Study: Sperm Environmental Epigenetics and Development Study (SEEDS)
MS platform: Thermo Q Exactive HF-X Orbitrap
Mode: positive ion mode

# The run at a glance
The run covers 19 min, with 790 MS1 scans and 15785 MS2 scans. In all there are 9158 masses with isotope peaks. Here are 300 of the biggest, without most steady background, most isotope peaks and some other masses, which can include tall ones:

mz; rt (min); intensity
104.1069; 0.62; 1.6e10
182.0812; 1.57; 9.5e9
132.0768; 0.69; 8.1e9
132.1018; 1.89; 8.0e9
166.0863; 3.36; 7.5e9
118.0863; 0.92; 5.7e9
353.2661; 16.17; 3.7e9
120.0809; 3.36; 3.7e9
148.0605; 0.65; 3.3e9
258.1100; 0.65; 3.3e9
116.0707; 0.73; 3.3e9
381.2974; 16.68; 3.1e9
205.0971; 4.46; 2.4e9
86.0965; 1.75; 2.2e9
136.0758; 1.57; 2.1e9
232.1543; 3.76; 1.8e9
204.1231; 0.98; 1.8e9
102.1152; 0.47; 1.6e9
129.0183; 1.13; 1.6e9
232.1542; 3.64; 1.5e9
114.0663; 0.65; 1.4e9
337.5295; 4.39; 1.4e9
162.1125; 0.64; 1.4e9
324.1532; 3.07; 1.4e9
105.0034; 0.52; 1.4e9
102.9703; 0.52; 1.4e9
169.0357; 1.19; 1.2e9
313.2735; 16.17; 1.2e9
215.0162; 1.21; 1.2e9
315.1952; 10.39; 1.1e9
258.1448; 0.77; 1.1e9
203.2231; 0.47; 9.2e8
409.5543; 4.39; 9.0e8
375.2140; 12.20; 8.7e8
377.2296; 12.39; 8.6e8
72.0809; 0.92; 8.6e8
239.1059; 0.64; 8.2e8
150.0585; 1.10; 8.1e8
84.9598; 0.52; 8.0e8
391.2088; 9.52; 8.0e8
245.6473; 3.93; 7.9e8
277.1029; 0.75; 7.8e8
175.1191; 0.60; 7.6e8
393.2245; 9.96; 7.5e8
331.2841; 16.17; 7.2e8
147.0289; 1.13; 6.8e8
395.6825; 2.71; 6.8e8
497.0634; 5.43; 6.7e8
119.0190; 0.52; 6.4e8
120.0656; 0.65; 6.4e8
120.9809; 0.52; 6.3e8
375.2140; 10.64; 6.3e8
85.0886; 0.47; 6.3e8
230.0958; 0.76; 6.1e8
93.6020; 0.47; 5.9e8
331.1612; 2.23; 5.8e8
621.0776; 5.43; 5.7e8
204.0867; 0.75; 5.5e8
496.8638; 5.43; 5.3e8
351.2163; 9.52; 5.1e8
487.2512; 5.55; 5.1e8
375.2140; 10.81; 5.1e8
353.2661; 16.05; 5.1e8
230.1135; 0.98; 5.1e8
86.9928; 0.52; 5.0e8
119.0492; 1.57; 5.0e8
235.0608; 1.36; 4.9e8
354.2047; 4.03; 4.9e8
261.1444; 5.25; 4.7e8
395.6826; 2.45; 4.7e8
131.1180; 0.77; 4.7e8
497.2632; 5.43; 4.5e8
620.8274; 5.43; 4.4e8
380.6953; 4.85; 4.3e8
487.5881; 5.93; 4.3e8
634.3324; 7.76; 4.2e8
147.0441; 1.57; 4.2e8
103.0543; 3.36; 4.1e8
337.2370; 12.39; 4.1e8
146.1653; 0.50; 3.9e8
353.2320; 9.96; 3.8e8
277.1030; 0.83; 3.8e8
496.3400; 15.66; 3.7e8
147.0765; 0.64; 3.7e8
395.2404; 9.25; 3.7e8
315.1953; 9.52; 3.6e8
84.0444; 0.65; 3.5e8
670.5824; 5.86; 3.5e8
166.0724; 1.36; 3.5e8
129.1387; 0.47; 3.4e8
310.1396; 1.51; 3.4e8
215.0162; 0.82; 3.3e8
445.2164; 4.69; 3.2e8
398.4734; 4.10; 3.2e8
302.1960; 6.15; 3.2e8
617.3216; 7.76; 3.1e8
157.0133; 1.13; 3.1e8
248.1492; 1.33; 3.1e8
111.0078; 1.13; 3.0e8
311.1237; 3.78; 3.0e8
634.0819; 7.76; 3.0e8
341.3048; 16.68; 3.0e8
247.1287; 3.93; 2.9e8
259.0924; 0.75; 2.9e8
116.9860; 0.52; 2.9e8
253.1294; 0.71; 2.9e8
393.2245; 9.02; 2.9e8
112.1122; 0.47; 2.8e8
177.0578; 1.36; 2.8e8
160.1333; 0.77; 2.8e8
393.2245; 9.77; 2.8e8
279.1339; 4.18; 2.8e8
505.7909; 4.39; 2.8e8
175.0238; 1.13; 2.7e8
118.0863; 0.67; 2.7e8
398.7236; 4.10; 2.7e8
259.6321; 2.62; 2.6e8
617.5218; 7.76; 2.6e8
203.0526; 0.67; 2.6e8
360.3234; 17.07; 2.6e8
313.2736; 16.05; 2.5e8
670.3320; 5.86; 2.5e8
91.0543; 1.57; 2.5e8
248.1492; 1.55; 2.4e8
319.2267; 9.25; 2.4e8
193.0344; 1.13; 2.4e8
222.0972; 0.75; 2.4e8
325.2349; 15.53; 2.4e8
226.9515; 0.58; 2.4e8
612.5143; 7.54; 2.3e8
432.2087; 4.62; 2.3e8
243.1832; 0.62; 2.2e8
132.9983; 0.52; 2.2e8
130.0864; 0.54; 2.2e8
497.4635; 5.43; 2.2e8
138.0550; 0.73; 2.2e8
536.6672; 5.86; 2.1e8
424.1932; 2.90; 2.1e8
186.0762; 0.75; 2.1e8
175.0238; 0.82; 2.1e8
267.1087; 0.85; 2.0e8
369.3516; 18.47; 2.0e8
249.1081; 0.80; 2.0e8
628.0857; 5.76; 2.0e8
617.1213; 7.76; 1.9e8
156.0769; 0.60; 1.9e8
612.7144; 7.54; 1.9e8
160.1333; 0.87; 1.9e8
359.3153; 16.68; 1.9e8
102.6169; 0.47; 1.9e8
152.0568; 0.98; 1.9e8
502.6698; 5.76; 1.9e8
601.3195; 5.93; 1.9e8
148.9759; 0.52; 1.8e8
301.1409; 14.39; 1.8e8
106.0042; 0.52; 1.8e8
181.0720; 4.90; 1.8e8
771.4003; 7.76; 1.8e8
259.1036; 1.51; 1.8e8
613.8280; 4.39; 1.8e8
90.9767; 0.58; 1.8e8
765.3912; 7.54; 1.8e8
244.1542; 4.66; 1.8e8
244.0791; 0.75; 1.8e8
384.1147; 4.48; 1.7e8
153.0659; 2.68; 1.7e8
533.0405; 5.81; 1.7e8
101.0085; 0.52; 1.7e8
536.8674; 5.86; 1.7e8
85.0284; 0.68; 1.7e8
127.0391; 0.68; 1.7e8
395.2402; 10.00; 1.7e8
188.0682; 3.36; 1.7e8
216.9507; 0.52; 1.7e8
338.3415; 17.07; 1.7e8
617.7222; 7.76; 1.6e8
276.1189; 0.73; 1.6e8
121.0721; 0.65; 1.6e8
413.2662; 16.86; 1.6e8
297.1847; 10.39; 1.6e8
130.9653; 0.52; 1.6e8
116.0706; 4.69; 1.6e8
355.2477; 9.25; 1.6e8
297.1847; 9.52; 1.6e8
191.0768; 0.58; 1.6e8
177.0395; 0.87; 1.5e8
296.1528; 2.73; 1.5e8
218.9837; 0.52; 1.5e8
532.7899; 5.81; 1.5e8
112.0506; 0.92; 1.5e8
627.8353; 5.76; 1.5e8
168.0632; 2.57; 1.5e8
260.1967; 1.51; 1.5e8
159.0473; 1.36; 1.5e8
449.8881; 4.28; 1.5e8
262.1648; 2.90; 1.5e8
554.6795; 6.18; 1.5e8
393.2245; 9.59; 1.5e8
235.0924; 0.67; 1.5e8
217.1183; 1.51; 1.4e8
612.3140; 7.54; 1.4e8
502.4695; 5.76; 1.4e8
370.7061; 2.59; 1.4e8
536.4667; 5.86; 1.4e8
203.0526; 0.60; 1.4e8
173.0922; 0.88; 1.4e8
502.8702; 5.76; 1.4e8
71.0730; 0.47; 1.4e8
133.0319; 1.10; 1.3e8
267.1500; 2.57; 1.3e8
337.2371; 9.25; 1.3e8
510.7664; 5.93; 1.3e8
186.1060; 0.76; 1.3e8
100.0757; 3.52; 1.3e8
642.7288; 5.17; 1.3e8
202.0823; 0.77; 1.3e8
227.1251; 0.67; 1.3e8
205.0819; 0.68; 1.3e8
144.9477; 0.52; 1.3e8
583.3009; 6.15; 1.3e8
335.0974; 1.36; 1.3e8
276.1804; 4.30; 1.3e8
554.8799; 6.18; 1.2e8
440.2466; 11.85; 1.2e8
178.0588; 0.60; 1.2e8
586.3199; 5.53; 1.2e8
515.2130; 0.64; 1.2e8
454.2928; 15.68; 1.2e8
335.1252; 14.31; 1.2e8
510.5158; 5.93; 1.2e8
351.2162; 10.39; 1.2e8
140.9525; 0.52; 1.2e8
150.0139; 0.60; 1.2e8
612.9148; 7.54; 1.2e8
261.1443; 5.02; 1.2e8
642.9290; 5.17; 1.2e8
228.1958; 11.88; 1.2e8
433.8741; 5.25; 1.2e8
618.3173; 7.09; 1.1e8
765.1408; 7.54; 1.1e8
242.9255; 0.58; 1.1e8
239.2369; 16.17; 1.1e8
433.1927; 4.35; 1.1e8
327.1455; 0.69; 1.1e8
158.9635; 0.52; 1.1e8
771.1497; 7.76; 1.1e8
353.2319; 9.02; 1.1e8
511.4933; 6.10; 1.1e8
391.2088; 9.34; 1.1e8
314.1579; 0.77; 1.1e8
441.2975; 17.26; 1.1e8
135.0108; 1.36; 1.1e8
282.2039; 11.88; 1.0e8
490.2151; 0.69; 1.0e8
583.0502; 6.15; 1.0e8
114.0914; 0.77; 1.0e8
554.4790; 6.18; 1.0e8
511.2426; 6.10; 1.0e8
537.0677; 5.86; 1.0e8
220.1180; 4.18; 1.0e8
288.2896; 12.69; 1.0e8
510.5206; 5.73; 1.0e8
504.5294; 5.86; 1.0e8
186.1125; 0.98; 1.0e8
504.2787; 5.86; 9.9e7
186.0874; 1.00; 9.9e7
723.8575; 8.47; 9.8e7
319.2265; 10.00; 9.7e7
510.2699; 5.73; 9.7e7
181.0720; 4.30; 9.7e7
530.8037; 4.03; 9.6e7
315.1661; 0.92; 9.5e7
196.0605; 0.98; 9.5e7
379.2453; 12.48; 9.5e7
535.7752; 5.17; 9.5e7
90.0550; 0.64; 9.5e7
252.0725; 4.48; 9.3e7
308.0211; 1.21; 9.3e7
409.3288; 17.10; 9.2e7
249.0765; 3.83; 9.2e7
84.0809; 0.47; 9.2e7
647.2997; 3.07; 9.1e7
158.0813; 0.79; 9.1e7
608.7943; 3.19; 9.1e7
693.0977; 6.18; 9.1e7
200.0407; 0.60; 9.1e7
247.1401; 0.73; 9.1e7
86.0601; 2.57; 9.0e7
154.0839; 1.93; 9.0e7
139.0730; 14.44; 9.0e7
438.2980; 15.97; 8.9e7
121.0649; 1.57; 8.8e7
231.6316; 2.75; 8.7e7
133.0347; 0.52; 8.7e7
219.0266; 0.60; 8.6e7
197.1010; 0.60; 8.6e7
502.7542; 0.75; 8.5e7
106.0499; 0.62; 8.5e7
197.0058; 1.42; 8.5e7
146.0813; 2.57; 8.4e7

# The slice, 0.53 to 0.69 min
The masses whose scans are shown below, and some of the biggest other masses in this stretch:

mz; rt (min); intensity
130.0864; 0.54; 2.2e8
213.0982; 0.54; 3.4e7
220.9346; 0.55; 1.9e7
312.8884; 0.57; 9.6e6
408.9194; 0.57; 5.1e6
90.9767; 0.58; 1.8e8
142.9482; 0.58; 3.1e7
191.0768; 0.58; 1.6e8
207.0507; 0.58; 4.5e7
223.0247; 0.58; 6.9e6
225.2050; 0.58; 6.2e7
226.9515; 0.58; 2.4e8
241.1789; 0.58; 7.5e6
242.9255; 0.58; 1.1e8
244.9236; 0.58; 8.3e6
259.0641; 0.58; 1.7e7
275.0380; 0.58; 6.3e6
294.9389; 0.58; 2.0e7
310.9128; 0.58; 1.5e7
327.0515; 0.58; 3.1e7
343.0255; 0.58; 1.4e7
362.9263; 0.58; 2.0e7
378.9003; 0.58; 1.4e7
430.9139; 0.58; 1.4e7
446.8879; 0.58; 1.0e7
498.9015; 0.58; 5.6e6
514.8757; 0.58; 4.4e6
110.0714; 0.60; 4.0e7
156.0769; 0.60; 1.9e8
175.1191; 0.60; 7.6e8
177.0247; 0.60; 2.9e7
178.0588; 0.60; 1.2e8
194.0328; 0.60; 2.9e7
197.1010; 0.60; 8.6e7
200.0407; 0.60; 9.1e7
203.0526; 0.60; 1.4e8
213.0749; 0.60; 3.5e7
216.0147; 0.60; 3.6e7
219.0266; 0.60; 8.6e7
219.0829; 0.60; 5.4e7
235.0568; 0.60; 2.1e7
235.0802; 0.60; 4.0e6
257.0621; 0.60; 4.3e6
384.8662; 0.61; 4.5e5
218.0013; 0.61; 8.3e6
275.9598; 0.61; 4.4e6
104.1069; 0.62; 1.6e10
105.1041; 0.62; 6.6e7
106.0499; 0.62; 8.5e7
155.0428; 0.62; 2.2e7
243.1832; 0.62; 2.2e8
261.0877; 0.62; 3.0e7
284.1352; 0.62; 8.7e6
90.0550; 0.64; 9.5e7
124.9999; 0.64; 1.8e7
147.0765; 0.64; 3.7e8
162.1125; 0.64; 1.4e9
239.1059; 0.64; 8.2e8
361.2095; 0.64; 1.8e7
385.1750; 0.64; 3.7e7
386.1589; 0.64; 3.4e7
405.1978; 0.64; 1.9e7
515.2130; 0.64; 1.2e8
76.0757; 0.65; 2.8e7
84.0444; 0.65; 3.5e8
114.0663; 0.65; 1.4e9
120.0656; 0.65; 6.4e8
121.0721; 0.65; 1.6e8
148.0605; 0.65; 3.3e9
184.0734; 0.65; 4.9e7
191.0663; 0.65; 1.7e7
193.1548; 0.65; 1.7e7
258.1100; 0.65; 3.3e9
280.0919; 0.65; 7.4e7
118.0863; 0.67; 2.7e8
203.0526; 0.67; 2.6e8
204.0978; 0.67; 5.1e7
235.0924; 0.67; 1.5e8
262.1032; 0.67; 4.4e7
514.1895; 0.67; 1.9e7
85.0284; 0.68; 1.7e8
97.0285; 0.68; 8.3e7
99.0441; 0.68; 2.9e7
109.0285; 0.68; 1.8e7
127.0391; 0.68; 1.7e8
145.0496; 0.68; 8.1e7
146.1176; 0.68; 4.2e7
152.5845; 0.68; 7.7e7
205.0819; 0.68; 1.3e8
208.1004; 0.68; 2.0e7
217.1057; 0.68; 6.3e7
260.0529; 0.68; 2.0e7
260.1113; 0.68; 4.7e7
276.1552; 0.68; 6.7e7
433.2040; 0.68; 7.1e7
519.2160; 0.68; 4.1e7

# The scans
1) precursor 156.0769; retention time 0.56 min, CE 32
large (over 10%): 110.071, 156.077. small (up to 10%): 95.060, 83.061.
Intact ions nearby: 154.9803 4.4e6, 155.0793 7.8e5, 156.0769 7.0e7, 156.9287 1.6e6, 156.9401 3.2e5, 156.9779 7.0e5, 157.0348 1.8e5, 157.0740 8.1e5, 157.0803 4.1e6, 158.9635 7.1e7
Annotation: The ion is C6H10N3O2+. Likely class: Carboxylic acids and derivatives. May be an in-source fragment.
Fragment ions: m/z 95.060 C5H7N2+ loss of CH3NO2; m/z 110.071 C5H8N3+ loss of CH2O2; m/z 156.077 precursor

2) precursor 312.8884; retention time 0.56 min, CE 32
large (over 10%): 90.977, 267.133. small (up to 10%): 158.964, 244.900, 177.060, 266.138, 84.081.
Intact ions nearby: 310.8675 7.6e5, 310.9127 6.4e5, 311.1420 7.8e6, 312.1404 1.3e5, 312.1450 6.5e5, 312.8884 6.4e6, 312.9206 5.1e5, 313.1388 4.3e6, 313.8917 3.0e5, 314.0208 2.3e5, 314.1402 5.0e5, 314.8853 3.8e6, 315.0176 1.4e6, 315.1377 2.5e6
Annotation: Reads as inorganic or metal-containing ion.

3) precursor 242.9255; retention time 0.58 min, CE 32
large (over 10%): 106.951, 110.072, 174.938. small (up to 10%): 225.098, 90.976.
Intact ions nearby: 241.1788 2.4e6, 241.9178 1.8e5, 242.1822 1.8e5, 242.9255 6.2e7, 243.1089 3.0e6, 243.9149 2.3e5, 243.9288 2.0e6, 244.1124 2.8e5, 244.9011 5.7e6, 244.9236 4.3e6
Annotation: Likely salt cluster ion: C3H3O6Na3K+.

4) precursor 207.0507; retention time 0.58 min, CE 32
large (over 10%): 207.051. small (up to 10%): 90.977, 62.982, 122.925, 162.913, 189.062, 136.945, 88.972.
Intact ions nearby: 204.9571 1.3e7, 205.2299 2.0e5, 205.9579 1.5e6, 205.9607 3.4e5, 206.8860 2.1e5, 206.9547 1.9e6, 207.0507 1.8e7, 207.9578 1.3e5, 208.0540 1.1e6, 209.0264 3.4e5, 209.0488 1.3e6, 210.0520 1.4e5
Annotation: The ion is C6H13KN2NaO2+. Another ion of the same compound would help confirm this.

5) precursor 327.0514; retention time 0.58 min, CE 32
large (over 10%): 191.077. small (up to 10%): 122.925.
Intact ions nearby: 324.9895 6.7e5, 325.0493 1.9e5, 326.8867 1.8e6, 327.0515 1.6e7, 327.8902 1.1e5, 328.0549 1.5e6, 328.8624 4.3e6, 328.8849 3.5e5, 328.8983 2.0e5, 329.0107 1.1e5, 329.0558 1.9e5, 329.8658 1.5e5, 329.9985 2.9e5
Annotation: Reads as inorganic or metal-containing ion. A better scan would help confirm this.

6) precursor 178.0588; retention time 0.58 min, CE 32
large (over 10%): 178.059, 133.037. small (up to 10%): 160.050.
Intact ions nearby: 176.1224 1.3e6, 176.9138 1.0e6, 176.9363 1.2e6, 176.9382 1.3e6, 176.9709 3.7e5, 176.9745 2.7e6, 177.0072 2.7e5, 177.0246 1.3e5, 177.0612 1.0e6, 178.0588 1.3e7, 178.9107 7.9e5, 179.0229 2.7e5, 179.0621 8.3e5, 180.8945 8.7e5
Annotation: Elutes with scan 1, and the two masses fit one molecule, C6H9N3O2, as [M+H]+ there and [M+Na]+ here. That would make the ion C6H9N3NaO2+.
Fragment ions: m/z 133.037 C5H6N2NaO+ loss of CH3NO; m/z 178.059 precursor
Possible structures for C6H9N3O2 [M+Na]+ (probability): 0.16 histidine, NC(Cc1c[nH]cn1)C(=O)O; 0.05 3-(1-Pyrazolyl)-alanine, NC(Cn1cccn1)C(=O)O; 0.79 none of these

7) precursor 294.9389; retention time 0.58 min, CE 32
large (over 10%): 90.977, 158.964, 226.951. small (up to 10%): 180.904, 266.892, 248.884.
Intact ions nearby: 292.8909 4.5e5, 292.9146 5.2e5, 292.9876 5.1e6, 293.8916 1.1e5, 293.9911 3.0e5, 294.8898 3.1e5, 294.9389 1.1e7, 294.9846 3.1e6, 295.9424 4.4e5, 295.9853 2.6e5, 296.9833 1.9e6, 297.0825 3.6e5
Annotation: Reads as salt cluster ion.

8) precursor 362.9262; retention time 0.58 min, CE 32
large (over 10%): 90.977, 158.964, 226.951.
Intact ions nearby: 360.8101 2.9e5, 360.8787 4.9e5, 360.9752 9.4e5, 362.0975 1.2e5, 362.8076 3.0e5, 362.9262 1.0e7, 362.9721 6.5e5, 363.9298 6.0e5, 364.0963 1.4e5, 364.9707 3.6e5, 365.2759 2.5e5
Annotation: Reads as salt cluster ion.

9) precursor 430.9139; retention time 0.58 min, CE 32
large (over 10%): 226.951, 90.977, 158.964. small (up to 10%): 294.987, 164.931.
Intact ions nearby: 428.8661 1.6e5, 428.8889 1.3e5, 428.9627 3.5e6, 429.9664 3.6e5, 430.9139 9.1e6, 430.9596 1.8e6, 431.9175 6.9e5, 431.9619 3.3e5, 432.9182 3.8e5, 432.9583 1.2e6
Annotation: Reads as salt cluster ion.

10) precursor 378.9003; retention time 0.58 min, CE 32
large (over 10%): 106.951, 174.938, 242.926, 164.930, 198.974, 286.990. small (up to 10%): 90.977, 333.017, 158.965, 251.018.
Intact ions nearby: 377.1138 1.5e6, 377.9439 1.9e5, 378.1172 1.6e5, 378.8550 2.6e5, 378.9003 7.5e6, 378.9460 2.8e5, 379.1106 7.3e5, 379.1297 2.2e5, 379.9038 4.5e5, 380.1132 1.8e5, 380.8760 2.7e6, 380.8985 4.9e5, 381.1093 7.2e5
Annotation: Reads as inorganic or metal-containing ion.

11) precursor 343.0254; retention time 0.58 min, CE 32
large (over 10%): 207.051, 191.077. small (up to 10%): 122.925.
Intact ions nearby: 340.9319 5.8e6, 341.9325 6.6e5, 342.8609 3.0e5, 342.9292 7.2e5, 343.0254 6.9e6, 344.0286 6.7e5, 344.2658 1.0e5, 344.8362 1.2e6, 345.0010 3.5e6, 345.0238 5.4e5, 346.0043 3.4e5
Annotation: Formula C11H14BrF3N2O2 ([M+H]+), rings plus double bonds: 4. No structure assigned.
Fragment ions: m/z 207.051 C8H8F3NO2+•

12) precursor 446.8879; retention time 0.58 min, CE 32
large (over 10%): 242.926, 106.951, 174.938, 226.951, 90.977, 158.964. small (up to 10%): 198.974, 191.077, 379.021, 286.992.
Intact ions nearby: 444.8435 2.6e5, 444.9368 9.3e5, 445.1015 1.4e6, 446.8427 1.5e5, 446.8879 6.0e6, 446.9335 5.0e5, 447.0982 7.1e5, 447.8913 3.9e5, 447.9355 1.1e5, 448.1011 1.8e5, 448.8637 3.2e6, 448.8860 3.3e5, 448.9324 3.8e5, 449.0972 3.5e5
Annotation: Reads as inorganic or metal-containing ion.

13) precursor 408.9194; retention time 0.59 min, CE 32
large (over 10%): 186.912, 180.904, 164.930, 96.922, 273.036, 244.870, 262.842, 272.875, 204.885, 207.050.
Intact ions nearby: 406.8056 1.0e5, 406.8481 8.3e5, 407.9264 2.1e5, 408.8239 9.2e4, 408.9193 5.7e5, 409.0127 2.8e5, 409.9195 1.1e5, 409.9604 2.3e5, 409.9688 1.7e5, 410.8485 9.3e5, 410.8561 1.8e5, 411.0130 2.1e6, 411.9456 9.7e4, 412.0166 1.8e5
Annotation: Reads as inorganic or metal-containing ion.

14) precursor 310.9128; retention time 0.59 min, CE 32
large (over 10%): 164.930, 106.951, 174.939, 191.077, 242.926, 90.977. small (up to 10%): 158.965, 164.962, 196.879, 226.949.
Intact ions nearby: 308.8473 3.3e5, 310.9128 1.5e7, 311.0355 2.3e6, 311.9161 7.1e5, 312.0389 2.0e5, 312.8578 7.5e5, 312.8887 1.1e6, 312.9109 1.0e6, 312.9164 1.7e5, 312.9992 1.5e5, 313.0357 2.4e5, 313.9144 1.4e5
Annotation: Reads as inorganic or metal-containing ion.

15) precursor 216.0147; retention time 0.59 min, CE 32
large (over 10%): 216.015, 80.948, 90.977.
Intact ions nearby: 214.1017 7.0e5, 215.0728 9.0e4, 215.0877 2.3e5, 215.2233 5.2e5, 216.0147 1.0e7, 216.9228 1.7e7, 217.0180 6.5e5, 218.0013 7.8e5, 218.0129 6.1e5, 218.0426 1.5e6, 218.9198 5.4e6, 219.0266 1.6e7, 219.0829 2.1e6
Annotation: The ion is C6H8KN3NaO2+. Another ion of the same compound would help confirm this. Some main peaks are unassigned, so the spectrum may be mixed.

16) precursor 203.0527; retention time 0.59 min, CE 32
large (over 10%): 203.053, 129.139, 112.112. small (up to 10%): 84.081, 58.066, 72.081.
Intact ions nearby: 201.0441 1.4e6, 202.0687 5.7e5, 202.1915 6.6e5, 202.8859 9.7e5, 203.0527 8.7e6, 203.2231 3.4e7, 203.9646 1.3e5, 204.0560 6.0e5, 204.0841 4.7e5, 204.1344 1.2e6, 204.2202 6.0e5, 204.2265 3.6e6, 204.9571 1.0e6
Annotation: Not annotated. The spectrum may be mixed.

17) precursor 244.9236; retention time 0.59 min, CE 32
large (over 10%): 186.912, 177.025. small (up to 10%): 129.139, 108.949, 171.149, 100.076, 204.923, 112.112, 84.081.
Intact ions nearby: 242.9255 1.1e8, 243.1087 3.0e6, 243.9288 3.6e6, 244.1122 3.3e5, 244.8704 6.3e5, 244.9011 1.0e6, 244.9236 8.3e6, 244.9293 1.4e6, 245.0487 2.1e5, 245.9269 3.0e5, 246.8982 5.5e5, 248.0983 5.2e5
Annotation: Not annotated.

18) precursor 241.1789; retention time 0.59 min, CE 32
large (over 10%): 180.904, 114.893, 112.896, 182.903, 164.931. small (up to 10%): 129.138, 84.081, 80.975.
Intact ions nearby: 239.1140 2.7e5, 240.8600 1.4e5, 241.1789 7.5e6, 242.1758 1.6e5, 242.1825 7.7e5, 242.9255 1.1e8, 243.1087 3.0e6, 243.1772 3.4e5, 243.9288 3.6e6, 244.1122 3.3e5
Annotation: The ion is C10H26KN4+. Another ion of the same compound would help confirm this. Some main peaks are unassigned, so the spectrum may be mixed.

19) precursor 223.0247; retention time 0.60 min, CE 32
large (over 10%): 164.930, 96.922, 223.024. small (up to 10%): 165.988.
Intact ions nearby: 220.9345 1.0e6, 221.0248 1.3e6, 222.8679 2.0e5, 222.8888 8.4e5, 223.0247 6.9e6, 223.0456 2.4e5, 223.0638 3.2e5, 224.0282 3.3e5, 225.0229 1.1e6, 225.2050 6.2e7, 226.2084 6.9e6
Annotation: Reads as inorganic or metal-containing ion.

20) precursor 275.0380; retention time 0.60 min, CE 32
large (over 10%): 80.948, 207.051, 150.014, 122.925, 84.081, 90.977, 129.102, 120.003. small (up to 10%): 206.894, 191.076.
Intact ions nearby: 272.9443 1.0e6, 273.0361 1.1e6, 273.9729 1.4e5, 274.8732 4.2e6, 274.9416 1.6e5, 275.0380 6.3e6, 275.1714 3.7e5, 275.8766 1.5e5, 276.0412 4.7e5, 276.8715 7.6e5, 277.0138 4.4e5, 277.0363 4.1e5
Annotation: Not annotated.

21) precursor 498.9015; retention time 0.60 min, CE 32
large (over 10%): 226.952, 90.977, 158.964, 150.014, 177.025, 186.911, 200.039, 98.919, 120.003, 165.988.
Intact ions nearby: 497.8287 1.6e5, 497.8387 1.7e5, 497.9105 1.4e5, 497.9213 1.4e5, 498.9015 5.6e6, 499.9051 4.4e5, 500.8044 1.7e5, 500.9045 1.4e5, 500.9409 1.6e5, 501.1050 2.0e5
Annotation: Reads as salt cluster ion. A better scan would help confirm this.

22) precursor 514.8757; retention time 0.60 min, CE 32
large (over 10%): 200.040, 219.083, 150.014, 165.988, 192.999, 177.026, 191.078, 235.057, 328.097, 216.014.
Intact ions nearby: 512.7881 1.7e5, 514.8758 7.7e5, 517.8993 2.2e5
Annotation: Reads as inorganic or metal-containing ion. A better scan would help confirm this.

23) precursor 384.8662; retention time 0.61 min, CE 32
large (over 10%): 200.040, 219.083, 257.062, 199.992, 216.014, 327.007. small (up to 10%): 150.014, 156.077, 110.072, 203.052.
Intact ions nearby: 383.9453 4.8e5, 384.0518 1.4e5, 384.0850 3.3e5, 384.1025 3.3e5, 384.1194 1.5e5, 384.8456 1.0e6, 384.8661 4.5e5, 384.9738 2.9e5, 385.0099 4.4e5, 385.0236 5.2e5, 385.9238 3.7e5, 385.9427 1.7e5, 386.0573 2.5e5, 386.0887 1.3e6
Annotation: Small ions: 156.077 C6H10N3O2+, 110.072 C5H8N3+. The spectrum may be mixed.

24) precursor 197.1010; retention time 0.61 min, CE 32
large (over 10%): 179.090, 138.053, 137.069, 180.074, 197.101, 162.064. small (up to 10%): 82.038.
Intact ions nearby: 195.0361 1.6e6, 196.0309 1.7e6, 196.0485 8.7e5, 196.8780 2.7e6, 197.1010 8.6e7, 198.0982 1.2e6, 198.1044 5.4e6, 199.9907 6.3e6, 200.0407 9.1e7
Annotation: Neutral formula C6H14N4O2 ([M+Na]+); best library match Arginine, SMILES N=C(N)NCCCC(N)C(=O)O.
Fragment ions: m/z 137.069 C5H10N2NaO+ loss of CH4N2O; m/z 138.053 C5H9NNaO2+ loss of CH5N3; m/z 179.090 C6H12N4NaO+ loss of H2O; m/z 180.074 C6H11N3NaO2+ loss of NH3; m/z 197.101 precursor

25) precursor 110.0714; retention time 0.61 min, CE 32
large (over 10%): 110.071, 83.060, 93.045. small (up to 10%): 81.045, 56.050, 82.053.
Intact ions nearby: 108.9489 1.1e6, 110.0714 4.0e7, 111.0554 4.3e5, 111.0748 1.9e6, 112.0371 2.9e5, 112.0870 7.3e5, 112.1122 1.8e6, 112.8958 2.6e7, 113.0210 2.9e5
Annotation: Comes out with scan 1, whose fragments include this mass, so it may be a piece formed before the scan. From this scan alone: The ion is C5H8N3+. May be an in-source fragment.
Fragment ions: m/z 56.050 C3H6N+ loss of C2H2N2; m/z 81.045 C4H5N2+ loss of CH3N; m/z 83.060 C4H7N2+ loss of HCN; m/z 93.045 C5H5N2+ loss of NH3; m/z 110.071 precursor

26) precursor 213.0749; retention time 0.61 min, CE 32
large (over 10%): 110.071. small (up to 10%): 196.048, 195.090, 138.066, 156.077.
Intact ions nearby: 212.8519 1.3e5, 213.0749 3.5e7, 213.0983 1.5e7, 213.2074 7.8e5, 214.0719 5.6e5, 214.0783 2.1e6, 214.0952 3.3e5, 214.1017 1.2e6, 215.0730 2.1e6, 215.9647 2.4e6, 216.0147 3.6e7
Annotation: Appears at about the same time as scan 24, and together they fit one molecule, C6H14N4O2, as [M+Na]+ there and [M+K]+ here. Tentatively Arginine, NC(N)=NCCCC(N)C(=O)O (C6H14N4O2, [M+K]+). Another ion of the same compound would help confirm this.
Fragment ions: m/z 110.071 C5H8N3+; m/z 138.066 C6H8N3O+; m/z 196.048 C6H11KN3O2+ loss of NH3

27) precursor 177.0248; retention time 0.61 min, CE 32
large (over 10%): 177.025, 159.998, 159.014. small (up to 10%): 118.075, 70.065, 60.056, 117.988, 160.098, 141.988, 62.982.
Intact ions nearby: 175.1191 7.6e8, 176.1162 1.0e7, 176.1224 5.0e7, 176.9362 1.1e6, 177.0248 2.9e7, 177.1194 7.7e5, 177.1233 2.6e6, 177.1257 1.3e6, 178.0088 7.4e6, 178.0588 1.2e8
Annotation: Precursor loses NH3 to 159.998, H2O to 159.014.

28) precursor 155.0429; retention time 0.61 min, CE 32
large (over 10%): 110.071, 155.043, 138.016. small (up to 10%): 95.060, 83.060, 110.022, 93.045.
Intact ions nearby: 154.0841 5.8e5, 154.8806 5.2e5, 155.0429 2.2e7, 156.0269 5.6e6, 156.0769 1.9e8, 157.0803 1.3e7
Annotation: The ion is C4H8N2NaO3+. Some main peaks are unassigned, so the spectrum may be mixed.

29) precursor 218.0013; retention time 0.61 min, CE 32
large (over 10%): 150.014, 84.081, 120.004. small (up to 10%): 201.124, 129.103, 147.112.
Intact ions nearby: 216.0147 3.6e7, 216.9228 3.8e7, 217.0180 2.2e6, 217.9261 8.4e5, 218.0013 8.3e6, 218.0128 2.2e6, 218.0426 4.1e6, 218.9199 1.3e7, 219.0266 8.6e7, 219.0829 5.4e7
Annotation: Unknown.

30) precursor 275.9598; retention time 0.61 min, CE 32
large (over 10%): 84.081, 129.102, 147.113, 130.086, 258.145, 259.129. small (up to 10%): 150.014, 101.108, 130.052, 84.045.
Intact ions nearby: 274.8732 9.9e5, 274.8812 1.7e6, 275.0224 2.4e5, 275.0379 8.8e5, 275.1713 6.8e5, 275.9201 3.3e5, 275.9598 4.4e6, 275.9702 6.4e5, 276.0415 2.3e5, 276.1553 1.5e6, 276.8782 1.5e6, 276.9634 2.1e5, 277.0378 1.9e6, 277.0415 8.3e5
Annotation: No annotation.

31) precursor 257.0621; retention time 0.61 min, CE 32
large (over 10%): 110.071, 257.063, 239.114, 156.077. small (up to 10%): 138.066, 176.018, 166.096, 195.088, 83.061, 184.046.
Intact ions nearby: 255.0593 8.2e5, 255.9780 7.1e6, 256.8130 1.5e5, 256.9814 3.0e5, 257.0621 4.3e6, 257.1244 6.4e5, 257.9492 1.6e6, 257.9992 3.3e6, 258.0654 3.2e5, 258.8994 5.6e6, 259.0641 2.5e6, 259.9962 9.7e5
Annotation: No annotation.

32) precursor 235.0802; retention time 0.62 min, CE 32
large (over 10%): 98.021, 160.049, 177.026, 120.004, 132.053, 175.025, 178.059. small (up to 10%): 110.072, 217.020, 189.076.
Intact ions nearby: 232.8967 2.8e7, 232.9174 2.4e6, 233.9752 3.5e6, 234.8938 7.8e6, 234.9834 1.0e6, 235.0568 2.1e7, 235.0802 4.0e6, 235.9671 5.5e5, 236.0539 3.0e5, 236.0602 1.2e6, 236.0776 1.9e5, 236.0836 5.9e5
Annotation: Precursor loses C2H5NO2 to 160.049. Small ions: 110.072 C5H8N3+. The spectrum may be mixed.

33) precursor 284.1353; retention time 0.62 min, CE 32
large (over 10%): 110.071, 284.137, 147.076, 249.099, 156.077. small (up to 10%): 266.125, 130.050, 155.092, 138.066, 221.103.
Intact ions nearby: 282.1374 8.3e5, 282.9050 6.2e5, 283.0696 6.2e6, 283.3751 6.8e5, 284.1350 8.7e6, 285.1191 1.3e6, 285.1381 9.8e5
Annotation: Likely formula C11H17N5O4 ([M+H]+, ion C11H18N5O4+). Likely class: Carboxylic acids and derivatives.
Fragment ions: m/z 110.071 C5H8N3+; m/z 130.050 C5H8NO3+; m/z 138.066 C6H8N3O+; m/z 147.076 C5H11N2O3+; m/z 155.092 C6H11N4O+; m/z 156.077 C6H10N3O2+; m/z 249.099 C11H13N4O3+ loss of H2O + NH3; m/z 266.125 C11H16N5O3+ loss of H2O; m/z 284.137 precursor
Possible structures for C11H17N5O4 [M+H]+ (probability): 0.10 Histidylglutamine, NC(=O)CCC(NC(=O)C(N)Cc1c[nH]cn1)C(=O)O; 0.04 glutaminylhistidine, NC(=O)CCC(N)C(=O)NC(Cc1cnc[nH]1)C(=O)O; 0.86 none of these

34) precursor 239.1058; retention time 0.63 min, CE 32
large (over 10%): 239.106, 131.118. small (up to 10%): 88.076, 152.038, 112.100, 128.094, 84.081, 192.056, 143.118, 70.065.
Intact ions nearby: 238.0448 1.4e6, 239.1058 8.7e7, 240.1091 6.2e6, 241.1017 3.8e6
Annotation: Neutral formula C8H18N2O4S ([M+H]+); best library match 4-(2-Hydroxyethyl)-1-piperazineethanesulfonic acid, SMILES O=S(=O)([O-])CCN1CC[NH+](CCO)CC1.
Fragment ions: m/z 70.065 C4H8N+; m/z 84.081 C5H10N+; m/z 88.076 C4H10NO+; m/z 131.118 C6H15N2O+; m/z 143.118 C7H15N2O+ loss of CH4O3S; m/z 152.038 C4H10NO3S+ loss of C4H9NO; m/z 239.106 precursor

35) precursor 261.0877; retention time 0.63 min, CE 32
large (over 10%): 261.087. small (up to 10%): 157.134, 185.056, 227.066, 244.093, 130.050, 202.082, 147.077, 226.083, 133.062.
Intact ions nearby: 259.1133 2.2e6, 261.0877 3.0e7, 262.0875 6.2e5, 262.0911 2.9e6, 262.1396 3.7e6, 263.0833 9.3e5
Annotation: Appears at about the same time as scan 34, and together they fit one molecule, C8H18N2O4S, as [M+H]+ there and [M+Na]+ here. Likely 4-(2-Hydroxyethyl)-1-piperazineethanesulfonic acid, O=S(=O)(O)CCN1CCN(CCO)CC1 (C8H18N2O4S, [M+Na]+). A better scan would help confirm this.
Fragment ions: m/z 130.050 C5H8NO3+; m/z 147.077 C5H11N2O3+; m/z 157.134 C8H17N2O+ from *CCN1CCN(CCO)CC1; m/z 261.087 precursor
Possible structures for C8H18N2O4S [M+Na]+ (probability): 0.89 4-(2-Hydroxyethyl)-1-piperazineethanesulfonic acid, O=S(=O)(O)CCN1CCN(CCO)CC1; 0.11 none of these

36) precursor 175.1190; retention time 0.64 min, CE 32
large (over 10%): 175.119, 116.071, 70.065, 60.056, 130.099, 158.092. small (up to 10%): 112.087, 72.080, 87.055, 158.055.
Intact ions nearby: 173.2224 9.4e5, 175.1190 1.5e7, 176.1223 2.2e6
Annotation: Comes out with scan 24, and together they fit one molecule, C6H14N4O2, as [M+Na]+ there and [M+H]+ here. [M+H]+, C6H14N4O2, C(=N)(N)NCCCC(N)C(=O)O, Arginine [level 2].
Fragment ions: m/z 70.065 C4H8N+; m/z 72.080 C4H10N+; m/z 112.087 C5H10N3+ loss of CH5NO2; m/z 116.071 C5H10NO2+ from *CCCC(N)C(=O)O; m/z 130.099 C5H12N3O+ loss of CH3NO; m/z 158.092 C6H12N3O2+ loss of NH3; m/z 175.119 precursor

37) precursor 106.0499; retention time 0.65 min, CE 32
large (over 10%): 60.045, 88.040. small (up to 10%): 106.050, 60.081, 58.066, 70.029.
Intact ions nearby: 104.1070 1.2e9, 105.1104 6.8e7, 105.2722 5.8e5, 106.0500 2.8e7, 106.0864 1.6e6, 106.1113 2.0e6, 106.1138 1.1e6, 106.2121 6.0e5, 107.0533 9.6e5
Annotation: The ion is C3H8NO3+. May be an in-source fragment.
Fragment ions: m/z 60.045 C2H6NO+ loss of CH2O2; m/z 70.029 C3H4NO+ loss of 2 H2O; m/z 88.040 C3H6NO2+ loss of H2O; m/z 106.050 precursor

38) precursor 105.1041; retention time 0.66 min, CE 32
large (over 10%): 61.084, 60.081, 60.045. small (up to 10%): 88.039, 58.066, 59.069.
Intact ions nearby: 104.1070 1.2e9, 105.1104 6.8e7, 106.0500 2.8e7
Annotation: Small ions: 60.081 C3H10N+, 60.045 C2H6NO+, 58.066 C3H8N+. The spectrum may be mixed.

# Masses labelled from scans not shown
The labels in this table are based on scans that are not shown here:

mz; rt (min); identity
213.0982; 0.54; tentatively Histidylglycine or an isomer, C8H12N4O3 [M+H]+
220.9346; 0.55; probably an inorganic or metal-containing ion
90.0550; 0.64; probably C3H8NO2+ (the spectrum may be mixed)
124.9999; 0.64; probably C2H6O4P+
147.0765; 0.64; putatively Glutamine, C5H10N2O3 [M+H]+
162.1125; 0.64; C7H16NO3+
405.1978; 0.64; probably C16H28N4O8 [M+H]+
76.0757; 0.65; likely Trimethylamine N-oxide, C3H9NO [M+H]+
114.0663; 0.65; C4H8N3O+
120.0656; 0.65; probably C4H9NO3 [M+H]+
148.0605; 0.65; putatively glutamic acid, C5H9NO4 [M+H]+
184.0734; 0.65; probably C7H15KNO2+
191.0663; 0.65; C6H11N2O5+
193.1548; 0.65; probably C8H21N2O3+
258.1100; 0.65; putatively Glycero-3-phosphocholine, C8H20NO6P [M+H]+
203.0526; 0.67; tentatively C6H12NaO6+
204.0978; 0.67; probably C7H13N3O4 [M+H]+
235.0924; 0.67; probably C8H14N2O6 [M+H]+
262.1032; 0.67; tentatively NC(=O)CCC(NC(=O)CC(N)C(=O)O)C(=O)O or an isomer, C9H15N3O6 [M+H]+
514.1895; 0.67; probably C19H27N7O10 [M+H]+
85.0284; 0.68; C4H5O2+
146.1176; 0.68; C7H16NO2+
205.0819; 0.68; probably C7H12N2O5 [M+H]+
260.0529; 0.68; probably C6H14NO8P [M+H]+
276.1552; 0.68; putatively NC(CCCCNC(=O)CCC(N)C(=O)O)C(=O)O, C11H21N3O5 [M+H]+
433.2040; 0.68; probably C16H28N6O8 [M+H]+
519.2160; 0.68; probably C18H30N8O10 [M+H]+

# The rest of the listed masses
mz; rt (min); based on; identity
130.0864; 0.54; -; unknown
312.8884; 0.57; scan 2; probably an inorganic or metal-containing ion
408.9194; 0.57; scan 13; probably an inorganic or metal-containing ion
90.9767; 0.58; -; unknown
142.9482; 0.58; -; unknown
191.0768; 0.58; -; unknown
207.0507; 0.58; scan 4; probably C6H13KN2NaO2+
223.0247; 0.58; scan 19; probably an inorganic or metal-containing ion
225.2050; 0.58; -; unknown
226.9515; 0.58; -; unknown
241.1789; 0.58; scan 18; probably C10H26KN4+ (the spectrum may be mixed)
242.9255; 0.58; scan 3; probably a salt cluster ion
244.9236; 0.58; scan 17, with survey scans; probably an isotope peak of 242.9255
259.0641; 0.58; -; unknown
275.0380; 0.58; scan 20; unknown
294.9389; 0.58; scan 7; probably a salt cluster ion
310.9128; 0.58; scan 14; probably an inorganic or metal-containing ion
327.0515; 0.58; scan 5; probably an inorganic or metal-containing ion
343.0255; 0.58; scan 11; probably C11H14BrF3N2O2 [M+H]+
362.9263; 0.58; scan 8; probably a salt cluster ion
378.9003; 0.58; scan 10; probably an inorganic or metal-containing ion
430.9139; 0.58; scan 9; probably a salt cluster ion
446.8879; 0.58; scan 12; probably an inorganic or metal-containing ion
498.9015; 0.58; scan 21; probably a salt cluster ion
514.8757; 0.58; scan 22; probably an inorganic or metal-containing ion
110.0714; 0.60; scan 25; C5H8N3+
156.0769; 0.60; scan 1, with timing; probably [M+H]+ of the molecule that gives 178.0588 (C6H9N3O2)
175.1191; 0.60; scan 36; putatively Arginine, C6H14N4O2 [M+H]+
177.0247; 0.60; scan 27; unknown
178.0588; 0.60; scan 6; probably C6H9N3O2 [M+Na]+
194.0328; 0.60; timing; probably [M+K]+ of the molecule that gives 178.0588 (C6H9N3O2)
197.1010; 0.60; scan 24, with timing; probably [M+Na]+ of the molecule that gives 175.1191 (putatively Arginine)
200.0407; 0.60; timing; probably [M+2Na-H]+ of the molecule that gives 178.0588 (C6H9N3O2)
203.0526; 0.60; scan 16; unknown
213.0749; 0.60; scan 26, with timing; probably [M+K]+ of the molecule that gives 175.1191 (putatively Arginine)
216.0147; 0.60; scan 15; probably C6H8KN3NaO2+ (the spectrum may be mixed)
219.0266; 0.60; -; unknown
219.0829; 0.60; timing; probably [M+2Na-H]+ of the molecule that gives 175.1191 (putatively Arginine)
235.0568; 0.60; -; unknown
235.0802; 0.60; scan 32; unknown
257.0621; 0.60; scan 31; unknown
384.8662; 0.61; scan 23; unknown
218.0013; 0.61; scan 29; unknown
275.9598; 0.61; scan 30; unknown
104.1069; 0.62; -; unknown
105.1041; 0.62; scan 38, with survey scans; probably an isotope peak of 104.1069
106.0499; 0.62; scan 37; C3H8NO3+
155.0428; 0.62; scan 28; probably C4H8N2NaO3+ (the spectrum may be mixed)
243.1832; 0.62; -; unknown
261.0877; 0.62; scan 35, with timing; probably [M+Na]+ of the molecule that gives 239.1059 (C8H18N2O4S), usually a lab contaminant
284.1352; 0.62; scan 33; probably C11H17N5O4 [M+H]+
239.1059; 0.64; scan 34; putatively 4-(2-Hydroxyethyl)-1-piperazineethanesulfonic acid, C8H18N2O4S [M+H]+, usually a lab contaminant
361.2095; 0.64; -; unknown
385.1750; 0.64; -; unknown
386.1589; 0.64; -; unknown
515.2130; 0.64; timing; probably [2M+H]+ of the molecule that gives 258.1100 (putatively Glycero-3-phosphocholine)
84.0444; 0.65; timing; probably [M+H-2H2O]+ of the molecule that gives 120.0656 (C4H9NO3)
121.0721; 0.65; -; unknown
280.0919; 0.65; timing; probably [M+Na]+ of the molecule that gives 258.1100 (putatively Glycero-3-phosphocholine)
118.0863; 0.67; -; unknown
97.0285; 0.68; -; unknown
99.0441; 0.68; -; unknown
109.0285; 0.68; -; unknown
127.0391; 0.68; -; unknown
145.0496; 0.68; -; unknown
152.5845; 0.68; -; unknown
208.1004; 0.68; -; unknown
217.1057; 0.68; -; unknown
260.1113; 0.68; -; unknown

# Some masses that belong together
- At 0.60 min, 4 masses probably come from one molecule, putatively Arginine (C6H14N4O2): 175.1191 [M+H]+, 197.1010 [M+Na]+, 213.0749 [M+K]+ and 219.0829 [M+2Na-H]+.
- At 0.60 min, 4 masses probably come from one molecule, C6H9N3O2: 178.0588 [M+Na]+, 156.0769 [M+H]+, 194.0328 [M+K]+ and 200.0407 [M+2Na-H]+.
- At 0.64 min, 2 masses probably come from one molecule, putatively 4-(2-Hydroxyethyl)-1-piperazineethanesulfonic acid (C8H18N2O4S), usually a lab contaminant: 239.1059 [M+H]+ and 261.0877 [M+Na]+.
- At 0.65 min, 3 masses probably come from one molecule, putatively Glycero-3-phosphocholine (C8H20NO6P): 258.1100 [M+H]+, 280.0919 [M+Na]+ and 515.2130 [2M+H]+.
- At 0.65 min, 2 masses probably come from one molecule, C4H9NO3: 120.0656 [M+H]+ and 84.0444 [M+H-2H2O]+.